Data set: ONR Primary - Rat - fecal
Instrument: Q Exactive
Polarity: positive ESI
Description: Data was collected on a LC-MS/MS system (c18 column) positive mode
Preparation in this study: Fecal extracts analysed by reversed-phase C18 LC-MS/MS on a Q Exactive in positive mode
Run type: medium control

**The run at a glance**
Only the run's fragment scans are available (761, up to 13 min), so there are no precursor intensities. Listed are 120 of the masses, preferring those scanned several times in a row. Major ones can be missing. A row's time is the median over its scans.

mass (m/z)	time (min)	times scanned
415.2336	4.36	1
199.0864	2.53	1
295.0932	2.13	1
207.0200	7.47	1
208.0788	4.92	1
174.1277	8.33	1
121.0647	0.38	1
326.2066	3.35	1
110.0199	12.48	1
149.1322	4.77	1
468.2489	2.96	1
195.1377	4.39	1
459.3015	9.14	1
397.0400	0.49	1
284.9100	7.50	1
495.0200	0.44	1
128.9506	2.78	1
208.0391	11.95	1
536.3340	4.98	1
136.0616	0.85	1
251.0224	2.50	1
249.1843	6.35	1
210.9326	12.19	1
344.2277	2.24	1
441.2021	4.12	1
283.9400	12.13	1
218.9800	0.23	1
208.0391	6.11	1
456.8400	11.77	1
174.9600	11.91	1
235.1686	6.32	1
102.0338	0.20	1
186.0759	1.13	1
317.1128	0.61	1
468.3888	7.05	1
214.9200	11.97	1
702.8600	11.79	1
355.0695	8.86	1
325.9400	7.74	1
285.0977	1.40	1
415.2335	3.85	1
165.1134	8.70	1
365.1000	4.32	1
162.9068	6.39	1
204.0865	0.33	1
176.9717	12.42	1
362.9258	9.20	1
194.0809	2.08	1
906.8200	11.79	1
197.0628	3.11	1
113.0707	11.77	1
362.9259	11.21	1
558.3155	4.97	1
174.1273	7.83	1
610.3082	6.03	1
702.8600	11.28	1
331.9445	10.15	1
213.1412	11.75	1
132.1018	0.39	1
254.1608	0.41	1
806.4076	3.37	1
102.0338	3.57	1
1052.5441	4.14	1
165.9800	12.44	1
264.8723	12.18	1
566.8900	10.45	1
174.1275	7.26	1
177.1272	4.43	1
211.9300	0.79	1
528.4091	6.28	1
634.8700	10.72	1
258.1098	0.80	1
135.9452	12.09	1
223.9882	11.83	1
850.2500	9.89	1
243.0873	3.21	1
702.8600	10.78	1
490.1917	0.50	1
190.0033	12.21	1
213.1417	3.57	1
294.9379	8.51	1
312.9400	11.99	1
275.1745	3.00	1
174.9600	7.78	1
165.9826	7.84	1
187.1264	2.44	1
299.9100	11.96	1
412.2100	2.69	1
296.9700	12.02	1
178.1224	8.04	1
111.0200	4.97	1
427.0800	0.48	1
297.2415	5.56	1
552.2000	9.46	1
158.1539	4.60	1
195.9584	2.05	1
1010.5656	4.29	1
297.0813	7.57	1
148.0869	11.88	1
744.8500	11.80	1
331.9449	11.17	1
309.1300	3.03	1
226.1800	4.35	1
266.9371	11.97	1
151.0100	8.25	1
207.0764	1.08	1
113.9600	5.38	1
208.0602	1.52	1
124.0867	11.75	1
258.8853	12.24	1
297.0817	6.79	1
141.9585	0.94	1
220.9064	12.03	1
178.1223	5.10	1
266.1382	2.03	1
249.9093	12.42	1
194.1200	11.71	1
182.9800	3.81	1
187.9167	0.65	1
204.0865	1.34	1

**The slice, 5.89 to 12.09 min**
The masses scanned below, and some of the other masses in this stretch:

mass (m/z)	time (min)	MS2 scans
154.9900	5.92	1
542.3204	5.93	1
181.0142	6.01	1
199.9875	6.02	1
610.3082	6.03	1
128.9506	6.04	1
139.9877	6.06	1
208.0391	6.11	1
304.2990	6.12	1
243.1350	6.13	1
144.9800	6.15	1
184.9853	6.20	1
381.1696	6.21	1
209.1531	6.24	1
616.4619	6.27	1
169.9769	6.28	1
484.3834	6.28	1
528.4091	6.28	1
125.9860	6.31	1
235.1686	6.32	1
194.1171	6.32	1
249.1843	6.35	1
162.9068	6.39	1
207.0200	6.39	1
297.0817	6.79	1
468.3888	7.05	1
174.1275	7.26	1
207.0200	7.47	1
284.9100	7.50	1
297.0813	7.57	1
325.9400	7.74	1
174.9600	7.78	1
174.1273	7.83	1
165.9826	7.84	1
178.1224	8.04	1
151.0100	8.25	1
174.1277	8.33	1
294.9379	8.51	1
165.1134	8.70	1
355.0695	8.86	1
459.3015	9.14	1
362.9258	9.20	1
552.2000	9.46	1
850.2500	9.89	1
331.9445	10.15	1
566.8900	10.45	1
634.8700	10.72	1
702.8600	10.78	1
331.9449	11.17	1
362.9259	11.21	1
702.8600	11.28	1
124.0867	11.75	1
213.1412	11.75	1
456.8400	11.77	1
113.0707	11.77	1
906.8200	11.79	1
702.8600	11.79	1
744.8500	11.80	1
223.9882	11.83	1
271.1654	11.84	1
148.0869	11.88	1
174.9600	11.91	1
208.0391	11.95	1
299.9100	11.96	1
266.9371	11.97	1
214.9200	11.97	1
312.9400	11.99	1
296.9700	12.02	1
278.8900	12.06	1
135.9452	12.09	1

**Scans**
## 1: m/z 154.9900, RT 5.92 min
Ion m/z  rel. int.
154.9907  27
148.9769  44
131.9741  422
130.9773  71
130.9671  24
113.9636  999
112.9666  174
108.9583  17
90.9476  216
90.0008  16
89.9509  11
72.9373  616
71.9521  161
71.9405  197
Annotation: Reads as inorganic or metal-containing ion. Confidence 0.80.

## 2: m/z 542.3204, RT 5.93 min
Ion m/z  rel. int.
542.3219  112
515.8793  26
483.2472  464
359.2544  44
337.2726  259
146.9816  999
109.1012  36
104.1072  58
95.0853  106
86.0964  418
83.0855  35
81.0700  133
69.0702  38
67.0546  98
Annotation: Probably LPC 18:2, C26H50NO7P, as [M+Na]+. Confidence 0.83.

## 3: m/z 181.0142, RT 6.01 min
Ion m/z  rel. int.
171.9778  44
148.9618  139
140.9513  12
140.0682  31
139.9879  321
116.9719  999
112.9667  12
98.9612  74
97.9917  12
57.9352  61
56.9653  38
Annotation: Reads as inorganic or metal-containing ion. Confidence 0.80.

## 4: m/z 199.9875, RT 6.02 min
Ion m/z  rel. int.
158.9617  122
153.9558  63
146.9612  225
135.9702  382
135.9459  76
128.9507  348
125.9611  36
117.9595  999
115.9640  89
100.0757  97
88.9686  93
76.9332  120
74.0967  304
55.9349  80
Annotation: Reads as inorganic or metal-containing ion. Confidence 0.80.

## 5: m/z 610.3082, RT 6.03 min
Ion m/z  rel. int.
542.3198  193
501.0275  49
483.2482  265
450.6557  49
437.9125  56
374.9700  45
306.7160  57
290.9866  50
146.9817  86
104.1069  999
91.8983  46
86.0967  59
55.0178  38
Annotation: Fragments with one fitting formula: 104.1069 C5H14NO+, 86.0967 C5H12N+. Often a marker: 104.1069 (choline); isomers are possible.

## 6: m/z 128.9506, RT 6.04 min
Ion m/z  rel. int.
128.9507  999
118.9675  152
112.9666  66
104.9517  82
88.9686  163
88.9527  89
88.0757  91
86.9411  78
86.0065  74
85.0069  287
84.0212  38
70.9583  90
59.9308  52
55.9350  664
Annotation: Reads as inorganic or metal-containing ion. Confidence 0.80.

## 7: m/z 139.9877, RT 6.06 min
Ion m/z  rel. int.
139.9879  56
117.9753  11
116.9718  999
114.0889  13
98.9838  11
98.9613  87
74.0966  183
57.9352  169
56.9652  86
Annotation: Reads as inorganic or metal-containing ion. Confidence 0.80.

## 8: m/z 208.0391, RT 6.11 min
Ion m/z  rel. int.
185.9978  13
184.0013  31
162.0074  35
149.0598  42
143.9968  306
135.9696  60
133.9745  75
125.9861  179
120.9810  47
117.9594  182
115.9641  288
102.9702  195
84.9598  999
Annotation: Likely calcium adduct ion: CaC7H10N3O2+. Confidence 0.80.

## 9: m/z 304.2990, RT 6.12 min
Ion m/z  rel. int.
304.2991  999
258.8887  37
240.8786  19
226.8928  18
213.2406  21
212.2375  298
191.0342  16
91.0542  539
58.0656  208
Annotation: Likely Benzododecinium, CCCCCCCCCCCC[N+](C)(C)Cc1ccccc1 or a close isomer (C21H38N, [M]+). Confidence 0.82. Likely class: Benzene and substituted derivatives.

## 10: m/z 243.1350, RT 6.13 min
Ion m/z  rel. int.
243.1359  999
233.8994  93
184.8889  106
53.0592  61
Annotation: Ion formula C14H20NaO2+; adduct and structure open. This ion alone may not settle the call.

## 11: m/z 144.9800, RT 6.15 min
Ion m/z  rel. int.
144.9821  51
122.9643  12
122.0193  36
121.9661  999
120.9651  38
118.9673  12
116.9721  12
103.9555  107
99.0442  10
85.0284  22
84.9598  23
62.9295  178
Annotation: Reads as inorganic or metal-containing ion. Confidence 0.80.

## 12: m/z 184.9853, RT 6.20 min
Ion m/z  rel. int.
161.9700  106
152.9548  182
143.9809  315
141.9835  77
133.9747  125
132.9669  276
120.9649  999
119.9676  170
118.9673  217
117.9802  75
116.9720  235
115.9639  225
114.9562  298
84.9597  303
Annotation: Reads as inorganic or metal-containing ion. Confidence 0.80.

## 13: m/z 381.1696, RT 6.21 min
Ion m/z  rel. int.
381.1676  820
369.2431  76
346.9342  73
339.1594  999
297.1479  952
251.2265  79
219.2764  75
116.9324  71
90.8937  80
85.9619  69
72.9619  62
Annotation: Fragment formulas: 339.1594 C21H23O4+, 297.1479 C19H21O3+. Best ion formula, uncertain: C23H25O5+. Confidence 0.85.
Chance of each structure: CC(=O)Oc1c(OC(C)=O)c2c(C)coc2c2ccc3c(c12)CCCC3(C)C as [M+H]+: 0.17; CC(=O)Oc1cc2c(c(C)c1OC(C)=O)CC=C1C2(C)CCC2OC(=O)CC12C as [M+H-H2O]+: 0.09; rotiorin, CCC(C)C=C(C)C=CC1=CC2=CC3=C(C(C)=O)C(=O)OC3(C)C(=O)C2=CO1 as [M+H]+: 0.04; none of these: 0.70

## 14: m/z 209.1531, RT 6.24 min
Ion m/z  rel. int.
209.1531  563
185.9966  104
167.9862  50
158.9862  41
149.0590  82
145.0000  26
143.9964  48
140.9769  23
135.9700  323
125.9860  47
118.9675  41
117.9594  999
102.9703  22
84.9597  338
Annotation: Ion formula C13H21O2+; adduct and structure open. A better scan would help confirm this. Much of the strong signal is not assigned to this ion.

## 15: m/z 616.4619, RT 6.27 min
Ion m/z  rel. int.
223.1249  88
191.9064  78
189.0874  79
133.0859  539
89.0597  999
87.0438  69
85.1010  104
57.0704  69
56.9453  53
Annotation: [M+NH4]+ of C30H62O11; a weak lead is CCCCCCCCCCOCCOCCOCCOCCOCCOCCOCCOCCOCCOCCO or something close to it. Confidence 0.59.

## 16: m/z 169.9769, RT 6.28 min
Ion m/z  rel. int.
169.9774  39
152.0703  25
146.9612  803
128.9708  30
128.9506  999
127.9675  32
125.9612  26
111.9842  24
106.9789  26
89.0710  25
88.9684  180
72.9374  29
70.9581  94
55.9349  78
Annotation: Reads as inorganic or metal-containing ion. Confidence 0.80.

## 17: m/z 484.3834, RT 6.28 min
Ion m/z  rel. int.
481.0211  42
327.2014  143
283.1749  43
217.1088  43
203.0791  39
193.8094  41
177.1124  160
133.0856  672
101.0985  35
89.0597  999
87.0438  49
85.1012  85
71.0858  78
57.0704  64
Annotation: [M+NH4]+ of C24H50O8; a weak lead is CCCCCCCCCCOCCOCCOCCOCCOCCOCCOCCO or something close to it. Confidence 0.65. Likely class: Organooxygen compounds.

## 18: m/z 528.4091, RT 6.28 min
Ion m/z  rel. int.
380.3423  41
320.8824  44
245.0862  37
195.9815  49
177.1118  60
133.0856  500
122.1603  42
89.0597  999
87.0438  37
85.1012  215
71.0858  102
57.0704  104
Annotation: [M+NH4]+ of C26H54O9; a weak lead is CCCCCCCCCCOCCOCCOCCOCCOCCOCCOCCOCCO or something close to it. Confidence 0.70. Likely class: Organooxygen compounds.

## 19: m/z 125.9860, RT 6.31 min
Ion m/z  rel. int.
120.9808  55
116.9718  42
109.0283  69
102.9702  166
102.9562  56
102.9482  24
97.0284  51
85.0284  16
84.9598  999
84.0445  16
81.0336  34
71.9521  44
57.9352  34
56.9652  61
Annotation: Likely calcium adduct ion: CaC3H4NO2+. Confidence 0.65.

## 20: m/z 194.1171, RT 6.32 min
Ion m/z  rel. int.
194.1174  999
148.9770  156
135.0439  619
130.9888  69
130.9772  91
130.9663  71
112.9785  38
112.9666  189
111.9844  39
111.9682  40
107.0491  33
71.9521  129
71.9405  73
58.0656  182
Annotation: Peaks explained: 135.0439 C8H7O2+, 58.0656 C3H8N+. C11H16NO2+; most likely C11H16NO2 as [M]+. No structure assigned. Confidence 0.74.
Chance of each structure for C11H16NO2 [M]+: (4-carboxyphenyl)methyl-trimethylazanium, C[N+](C)(C)Cc1ccc(C(=O)O)cc1: 0.53; none of these: 0.47

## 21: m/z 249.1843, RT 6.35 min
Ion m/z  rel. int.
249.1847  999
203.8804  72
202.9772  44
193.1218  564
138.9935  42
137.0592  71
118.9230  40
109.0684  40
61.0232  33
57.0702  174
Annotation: Peaks explained: 193.1218 C12H17O2+, 137.0592 C8H9O2+, 57.0702 C4H9+. [M+H]+ of C16H24O2, probably 3',5'-Bis(tert-butyl)-4'-hydroxyacetophenone, CC(=O)c1cc(C(C)(C)C)c(O)c(C(C)(C)C)c1. Confidence 0.74.
Chance of each structure for C16H24O2 [M+H]+: 3',5'-Bis(tert-butyl)-4'-hydroxyacetophenone, CC(=O)c1cc(C(C)(C)C)c(O)c(C(C)(C)C)c1: 0.74; 1-(3,5-ditert-butyl-2-hydroxyphenyl)ethanone, CC(=O)c1cc(C(C)(C)C)cc(C(C)(C)C)c1O: 0.03; 7-tert-butyl-2,2,8-trimethyl-3,4-dihydrochromen-6-ol, Cc1c2c(cc(O)c1C(C)(C)C)CCC(C)(C)O2: 0.03; none of these: 0.20

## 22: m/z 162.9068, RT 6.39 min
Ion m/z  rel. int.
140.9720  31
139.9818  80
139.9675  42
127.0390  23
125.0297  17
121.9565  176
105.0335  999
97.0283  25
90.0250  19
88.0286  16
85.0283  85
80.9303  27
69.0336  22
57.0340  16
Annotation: Reads as inorganic or metal-containing ion. A better scan would help confirm this. Confidence 0.78.

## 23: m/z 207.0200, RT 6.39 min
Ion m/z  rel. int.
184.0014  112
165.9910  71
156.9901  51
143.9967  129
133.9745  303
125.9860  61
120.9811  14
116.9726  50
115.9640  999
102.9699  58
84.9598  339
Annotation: Reads as inorganic or metal-containing ion. Confidence 0.80.

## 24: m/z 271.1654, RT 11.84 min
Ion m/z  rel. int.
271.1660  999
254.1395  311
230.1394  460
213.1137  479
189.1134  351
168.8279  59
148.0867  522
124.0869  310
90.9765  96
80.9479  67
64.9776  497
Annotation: Mass differences fit NH3 to 254.1395. Fragments with one fitting formula: 148.0867 C8H10N3+, 124.0869 C6H10N3+.

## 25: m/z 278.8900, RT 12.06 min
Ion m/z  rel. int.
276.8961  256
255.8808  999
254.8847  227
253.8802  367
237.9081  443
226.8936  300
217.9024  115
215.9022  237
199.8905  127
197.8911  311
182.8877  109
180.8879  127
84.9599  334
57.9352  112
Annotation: Reads as inorganic or metal-containing ion. Confidence 0.65.

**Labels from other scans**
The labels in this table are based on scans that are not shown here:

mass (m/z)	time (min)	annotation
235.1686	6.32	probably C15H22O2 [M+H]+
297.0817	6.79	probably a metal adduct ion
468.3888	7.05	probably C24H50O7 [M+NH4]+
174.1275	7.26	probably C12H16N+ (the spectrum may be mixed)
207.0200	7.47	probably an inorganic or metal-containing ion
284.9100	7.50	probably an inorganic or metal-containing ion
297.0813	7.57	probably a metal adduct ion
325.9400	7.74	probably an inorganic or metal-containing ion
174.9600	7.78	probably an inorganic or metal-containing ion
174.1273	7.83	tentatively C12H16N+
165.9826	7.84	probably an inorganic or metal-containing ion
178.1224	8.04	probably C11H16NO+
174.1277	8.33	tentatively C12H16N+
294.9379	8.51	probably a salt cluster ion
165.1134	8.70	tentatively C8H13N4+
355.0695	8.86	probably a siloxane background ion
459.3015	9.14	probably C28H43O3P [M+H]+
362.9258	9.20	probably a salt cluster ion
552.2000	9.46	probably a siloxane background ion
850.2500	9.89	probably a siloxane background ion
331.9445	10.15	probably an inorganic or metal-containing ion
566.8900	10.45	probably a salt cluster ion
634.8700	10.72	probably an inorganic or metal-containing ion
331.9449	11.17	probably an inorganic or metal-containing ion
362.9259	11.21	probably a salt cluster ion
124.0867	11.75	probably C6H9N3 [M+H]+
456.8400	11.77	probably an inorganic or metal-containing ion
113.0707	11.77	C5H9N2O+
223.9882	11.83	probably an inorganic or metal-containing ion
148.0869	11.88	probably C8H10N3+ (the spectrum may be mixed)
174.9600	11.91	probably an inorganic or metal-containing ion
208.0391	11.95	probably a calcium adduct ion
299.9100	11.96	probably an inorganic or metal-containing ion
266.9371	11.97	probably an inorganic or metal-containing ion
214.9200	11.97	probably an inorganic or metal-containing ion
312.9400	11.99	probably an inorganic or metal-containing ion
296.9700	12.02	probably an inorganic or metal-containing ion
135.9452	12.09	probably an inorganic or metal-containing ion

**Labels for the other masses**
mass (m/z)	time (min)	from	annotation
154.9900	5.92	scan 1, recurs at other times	probably an inorganic or metal-containing ion (perhaps background, or a peak's tail)
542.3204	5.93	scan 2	likely LPC 18:2, C26H50NO7P [M+Na]+
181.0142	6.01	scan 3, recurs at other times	probably an inorganic or metal-containing ion (perhaps background, or a peak's tail)
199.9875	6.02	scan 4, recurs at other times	probably an inorganic or metal-containing ion (perhaps background, or a peak's tail)
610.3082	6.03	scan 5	unassigned
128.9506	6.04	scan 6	probably an inorganic or metal-containing ion
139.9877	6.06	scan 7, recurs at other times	probably an inorganic or metal-containing ion (perhaps background, or a peak's tail)
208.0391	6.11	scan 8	probably a calcium adduct ion
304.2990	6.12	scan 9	likely Benzododecinium or an isomer, C21H38N [M]+, usually a lab contaminant
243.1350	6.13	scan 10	probably C14H20NaO2+
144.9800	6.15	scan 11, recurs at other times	probably an inorganic or metal-containing ion (perhaps background, or a peak's tail)
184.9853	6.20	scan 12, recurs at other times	probably an inorganic or metal-containing ion (perhaps background, or a peak's tail)
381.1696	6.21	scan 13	tentatively C23H25O5+
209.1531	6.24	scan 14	probably C13H21O2+ (the spectrum may be mixed)
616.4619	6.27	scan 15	tentatively CCCCCCCCCCOCCOCCOCCOCCOCCOCCOCCOCCOCCOCCO or an isomer, C30H62O11 [M+NH4]+, usually a lab contaminant
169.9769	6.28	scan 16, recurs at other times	probably an inorganic or metal-containing ion (perhaps background, or a peak's tail)
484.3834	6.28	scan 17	tentatively CCCCCCCCCCOCCOCCOCCOCCOCCOCCOCCO or an isomer, C24H50O8 [M+NH4]+, usually a lab contaminant
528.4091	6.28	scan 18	tentatively CCCCCCCCCCOCCOCCOCCOCCOCCOCCOCCOCCO or an isomer, C26H54O9 [M+NH4]+, usually a lab contaminant
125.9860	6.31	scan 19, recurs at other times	probably a calcium adduct ion (perhaps background, or a peak's tail)
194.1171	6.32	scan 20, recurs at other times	probably C11H16NO2 [M]+ (perhaps background, or a peak's tail)
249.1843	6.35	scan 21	likely 3',5'-Bis(tert-butyl)-4'-hydroxyacetophenone, C16H24O2 [M+H]+, usually a lab contaminant
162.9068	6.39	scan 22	probably an inorganic or metal-containing ion
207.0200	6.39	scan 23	probably an inorganic or metal-containing ion
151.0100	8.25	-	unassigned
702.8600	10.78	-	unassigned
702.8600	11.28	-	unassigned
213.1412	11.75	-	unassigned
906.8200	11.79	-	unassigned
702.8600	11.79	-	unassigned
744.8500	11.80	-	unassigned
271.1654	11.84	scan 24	unassigned
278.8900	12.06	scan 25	probably an inorganic or metal-containing ion